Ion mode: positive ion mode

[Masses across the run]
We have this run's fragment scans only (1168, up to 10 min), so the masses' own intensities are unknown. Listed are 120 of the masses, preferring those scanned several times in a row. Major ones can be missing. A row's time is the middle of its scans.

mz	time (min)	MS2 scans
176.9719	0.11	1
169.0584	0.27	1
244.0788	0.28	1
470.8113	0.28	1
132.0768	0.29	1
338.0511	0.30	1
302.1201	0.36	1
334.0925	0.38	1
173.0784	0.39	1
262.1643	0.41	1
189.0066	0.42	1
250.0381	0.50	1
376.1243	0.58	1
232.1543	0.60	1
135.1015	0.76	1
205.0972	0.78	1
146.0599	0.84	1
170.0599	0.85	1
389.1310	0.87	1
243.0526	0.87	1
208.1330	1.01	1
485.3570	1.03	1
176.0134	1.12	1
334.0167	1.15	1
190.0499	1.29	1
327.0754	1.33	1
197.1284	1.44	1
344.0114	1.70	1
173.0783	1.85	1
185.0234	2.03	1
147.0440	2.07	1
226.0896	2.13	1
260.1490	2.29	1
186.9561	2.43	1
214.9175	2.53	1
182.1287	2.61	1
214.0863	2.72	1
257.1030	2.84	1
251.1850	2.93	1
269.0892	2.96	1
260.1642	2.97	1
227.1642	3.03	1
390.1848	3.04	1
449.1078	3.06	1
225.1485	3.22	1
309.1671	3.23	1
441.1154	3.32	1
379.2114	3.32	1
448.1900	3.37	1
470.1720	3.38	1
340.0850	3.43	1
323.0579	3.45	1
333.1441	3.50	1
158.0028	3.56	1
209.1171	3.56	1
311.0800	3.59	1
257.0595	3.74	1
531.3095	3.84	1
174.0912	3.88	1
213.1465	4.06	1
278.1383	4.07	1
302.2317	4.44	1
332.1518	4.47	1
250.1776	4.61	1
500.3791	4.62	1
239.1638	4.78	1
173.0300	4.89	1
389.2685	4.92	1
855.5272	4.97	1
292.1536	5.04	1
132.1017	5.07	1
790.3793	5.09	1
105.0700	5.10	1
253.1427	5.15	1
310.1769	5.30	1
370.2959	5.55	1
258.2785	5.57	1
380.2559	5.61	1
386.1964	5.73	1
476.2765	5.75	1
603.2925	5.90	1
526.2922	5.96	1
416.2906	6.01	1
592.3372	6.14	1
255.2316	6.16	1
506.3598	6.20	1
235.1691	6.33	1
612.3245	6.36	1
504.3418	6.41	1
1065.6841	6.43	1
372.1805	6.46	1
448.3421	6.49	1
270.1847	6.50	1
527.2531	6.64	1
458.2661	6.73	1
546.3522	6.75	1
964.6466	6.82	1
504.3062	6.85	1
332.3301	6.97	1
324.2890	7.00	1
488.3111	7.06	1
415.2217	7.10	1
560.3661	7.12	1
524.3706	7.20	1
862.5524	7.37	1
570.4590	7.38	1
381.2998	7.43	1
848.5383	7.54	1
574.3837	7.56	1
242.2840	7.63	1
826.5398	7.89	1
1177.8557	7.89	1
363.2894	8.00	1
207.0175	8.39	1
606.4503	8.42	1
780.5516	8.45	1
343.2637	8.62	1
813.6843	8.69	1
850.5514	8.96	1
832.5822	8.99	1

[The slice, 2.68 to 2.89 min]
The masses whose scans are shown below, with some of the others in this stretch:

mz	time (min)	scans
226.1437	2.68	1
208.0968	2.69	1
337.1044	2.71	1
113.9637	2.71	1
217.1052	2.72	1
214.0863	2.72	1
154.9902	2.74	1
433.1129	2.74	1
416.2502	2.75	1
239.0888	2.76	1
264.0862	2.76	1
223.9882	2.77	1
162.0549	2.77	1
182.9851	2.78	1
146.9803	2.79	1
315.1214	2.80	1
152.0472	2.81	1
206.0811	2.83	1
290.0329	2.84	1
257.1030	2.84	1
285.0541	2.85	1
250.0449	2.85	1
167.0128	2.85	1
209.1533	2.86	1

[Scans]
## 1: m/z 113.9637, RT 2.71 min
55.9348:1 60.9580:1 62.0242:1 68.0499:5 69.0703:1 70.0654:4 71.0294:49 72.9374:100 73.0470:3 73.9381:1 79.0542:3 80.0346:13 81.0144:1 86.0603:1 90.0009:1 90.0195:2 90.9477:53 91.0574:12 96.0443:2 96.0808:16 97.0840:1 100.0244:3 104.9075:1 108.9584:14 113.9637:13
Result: Likely iron adduct ion: FeC2H4NO+.

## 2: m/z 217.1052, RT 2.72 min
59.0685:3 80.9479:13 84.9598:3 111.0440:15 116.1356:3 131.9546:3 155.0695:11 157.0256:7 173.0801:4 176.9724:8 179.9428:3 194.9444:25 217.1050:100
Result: Ion formula probably C9H14N4NaO+. A better scan would help confirm this.

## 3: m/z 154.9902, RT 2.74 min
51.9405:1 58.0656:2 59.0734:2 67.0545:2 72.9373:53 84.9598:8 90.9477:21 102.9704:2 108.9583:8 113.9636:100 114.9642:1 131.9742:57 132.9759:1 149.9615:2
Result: Likely inorganic or metal-containing ion.

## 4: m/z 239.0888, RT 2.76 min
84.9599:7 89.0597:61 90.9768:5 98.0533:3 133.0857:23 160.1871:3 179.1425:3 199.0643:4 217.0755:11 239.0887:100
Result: C10H16NaO5+; most likely C10H16O5 as [M+Na]+. No structure assigned. A better scan would help confirm this.
Assigned peaks: m/z 89.0597 C4H9O2+; m/z 133.0857 C6H13O3+; m/z 239.0887 precursor

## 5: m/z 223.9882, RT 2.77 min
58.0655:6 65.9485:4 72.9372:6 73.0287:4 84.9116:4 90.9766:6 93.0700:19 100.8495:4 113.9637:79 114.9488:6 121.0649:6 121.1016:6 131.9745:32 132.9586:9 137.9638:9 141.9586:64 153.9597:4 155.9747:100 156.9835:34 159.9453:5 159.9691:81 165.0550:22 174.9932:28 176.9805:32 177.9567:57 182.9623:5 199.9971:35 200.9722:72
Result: Likely inorganic or metal-containing ion.

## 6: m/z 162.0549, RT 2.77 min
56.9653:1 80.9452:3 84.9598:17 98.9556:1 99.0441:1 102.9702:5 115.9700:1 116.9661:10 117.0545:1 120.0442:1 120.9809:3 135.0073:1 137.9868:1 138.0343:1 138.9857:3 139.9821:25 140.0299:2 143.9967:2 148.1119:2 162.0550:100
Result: Likely magnesium adduct ion: MgC3H12N3OS+.

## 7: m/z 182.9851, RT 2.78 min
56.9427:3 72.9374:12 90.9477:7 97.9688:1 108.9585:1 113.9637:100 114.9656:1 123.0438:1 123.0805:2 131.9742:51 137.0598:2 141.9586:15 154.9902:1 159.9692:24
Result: Likely inorganic or metal-containing ion.

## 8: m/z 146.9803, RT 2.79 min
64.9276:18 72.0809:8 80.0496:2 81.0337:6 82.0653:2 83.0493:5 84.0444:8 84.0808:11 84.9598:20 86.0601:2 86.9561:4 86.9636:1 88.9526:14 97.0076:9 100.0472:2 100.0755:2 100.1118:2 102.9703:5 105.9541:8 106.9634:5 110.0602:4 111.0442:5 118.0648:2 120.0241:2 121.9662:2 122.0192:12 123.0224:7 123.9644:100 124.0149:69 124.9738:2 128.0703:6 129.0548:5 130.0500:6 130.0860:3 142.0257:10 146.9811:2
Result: Unknown.

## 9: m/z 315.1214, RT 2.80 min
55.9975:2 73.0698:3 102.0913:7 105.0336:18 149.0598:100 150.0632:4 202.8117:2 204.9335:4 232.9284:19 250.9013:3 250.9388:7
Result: Ranked ion formulas (unconfirmed): C18H19O5+ 0.20. Small ions: 102.0913 C5H12NO+.

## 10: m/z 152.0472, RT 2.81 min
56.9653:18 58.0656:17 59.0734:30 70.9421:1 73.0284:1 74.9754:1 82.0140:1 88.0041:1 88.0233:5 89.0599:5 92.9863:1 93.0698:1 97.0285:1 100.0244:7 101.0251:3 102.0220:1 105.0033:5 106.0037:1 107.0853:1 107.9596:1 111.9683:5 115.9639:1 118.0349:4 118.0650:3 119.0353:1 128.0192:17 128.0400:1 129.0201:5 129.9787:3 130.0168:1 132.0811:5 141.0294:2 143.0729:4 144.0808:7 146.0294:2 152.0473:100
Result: Ion formula probably C6H11KNO+. This ion alone may not settle the call.

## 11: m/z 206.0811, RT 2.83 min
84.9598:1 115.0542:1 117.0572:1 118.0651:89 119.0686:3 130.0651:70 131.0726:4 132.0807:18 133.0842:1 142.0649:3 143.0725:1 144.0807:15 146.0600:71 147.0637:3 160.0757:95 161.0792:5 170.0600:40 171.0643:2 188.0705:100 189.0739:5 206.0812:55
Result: Neutral formula C11H11NO3 ([M+H]+); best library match Indolelactic acid, SMILES O=C(O)C(O)Cc1c[nH]c2ccccc12.
Assigned peaks: m/z 115.0542 C9H7+ (loss of C2H5NO3); m/z 118.0651 C8H8N+ (loss of C3H4O3); m/z 130.0651 C9H8N+ indolylmethyl (quinolinium); m/z 132.0807 C9H10N+ (loss of C2H2O3); m/z 142.0649 C10H8N+ (loss of CH2O2 + H2O); m/z 144.0807 C10H10N+ (loss of CH2O3); m/z 146.0600 C9H8NO+ (loss of C2H4O2); m/z 160.0757 C10H10NO+ (loss of CH2O2); m/z 170.0600 C11H8NO+ (loss of 2 H2O); m/z 188.0705 C11H10NO2+ (loss of H2O); m/z 206.0812 precursor

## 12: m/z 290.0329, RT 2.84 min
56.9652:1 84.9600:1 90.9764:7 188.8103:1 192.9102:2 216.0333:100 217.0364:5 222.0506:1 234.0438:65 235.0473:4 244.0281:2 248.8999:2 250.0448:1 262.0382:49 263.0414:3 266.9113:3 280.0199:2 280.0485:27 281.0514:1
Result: Likely calcium adduct ion: CaC12H12NO5+.

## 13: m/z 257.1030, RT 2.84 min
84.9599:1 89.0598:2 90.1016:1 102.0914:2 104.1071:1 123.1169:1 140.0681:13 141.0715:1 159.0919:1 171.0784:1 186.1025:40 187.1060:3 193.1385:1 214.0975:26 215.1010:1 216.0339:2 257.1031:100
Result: [M+H]+ of C13H12N4O2, probably Lumiflavin, Cc1cc2nc3c(O)nc(=O)nc-3n(C)c2cc1C.
Possible structures for C13H12N4O2 [M+H]+ (probability): 0.81 Lumiflavin, Cc1cc2nc3c(O)nc(=O)nc-3n(C)c2cc1C; 0.19 not listed
Assigned peaks: m/z 186.1025 C11H12N3+ (loss of C2HNO2); m/z 214.0975 C12H12N3O+ (loss of HNCO); m/z 257.1031 precursor

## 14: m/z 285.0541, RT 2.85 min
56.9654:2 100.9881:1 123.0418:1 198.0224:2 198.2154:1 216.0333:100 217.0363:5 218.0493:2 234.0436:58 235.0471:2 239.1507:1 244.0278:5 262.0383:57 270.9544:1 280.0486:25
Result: Likely calcium adduct ion: CaC13H13N2O3+.

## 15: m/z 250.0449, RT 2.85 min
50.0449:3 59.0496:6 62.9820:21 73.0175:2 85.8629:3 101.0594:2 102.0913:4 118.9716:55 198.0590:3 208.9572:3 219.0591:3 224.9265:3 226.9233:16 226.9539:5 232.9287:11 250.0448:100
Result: Comes out with scan 11, and the two masses fit one molecule, C11H11NO3, as [M+H]+ there and [M+2Na-H]+ here. Going by this scan only: Likely inorganic or metal-containing ion.

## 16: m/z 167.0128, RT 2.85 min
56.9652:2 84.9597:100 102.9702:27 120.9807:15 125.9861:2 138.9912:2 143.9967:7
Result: Likely inorganic or metal-containing ion.

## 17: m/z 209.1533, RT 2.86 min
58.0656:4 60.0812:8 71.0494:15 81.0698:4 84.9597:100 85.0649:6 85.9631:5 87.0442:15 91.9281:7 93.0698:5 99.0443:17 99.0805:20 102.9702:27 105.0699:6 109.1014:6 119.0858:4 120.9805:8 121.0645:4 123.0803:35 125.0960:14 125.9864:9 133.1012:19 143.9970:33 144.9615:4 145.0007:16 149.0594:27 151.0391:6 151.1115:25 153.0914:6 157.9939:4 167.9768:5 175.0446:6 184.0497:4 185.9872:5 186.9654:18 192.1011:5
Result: C13H21O2+; most likely C13H20O2 as [M+H]+. No structure assigned. Some main peaks are unassigned, so the spectrum may be mixed.

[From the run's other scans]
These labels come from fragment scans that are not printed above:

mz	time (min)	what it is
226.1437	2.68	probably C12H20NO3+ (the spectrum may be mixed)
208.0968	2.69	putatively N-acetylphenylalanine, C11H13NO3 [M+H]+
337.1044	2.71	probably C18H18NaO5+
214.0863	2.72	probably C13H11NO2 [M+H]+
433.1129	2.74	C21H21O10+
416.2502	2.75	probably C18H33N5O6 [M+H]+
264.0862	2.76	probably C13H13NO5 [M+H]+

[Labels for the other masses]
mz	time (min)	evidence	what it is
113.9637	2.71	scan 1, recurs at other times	probably an iron adduct ion (perhaps background, or a peak's tail)
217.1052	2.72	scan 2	tentatively C9H14N4NaO+
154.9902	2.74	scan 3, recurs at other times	probably an inorganic or metal-containing ion (perhaps background, or a peak's tail)
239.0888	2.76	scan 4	probably C10H16O5 [M+Na]+
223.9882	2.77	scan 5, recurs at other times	probably an inorganic or metal-containing ion (perhaps background, or a peak's tail)
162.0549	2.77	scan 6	probably a magnesium adduct ion
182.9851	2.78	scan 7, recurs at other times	probably an inorganic or metal-containing ion (perhaps background, or a peak's tail)
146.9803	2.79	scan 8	not assigned
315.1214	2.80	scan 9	not assigned
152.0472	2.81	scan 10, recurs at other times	tentatively C6H11KNO+ (perhaps background, or a peak's tail)
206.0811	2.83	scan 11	putatively Indolelactic acid, C11H11NO3 [M+H]+
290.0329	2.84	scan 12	probably a calcium adduct ion
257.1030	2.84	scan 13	likely Lumiflavin, C13H12N4O2 [M+H]+
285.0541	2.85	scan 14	probably a calcium adduct ion
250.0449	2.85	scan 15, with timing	probably [M+2Na-H]+ of the molecule that gives 206.0811 (putatively Indolelactic acid)
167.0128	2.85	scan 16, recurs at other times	probably an inorganic or metal-containing ion (perhaps background, or a peak's tail)
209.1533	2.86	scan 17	probably C13H20O2 [M+H]+ (the spectrum may be mixed)

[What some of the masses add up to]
- At 2.83 min, 2 masses probably come from one molecule, putatively Indolelactic acid (C11H11NO3): 206.0811 [M+H]+ and 250.0449 [M+2Na-H]+.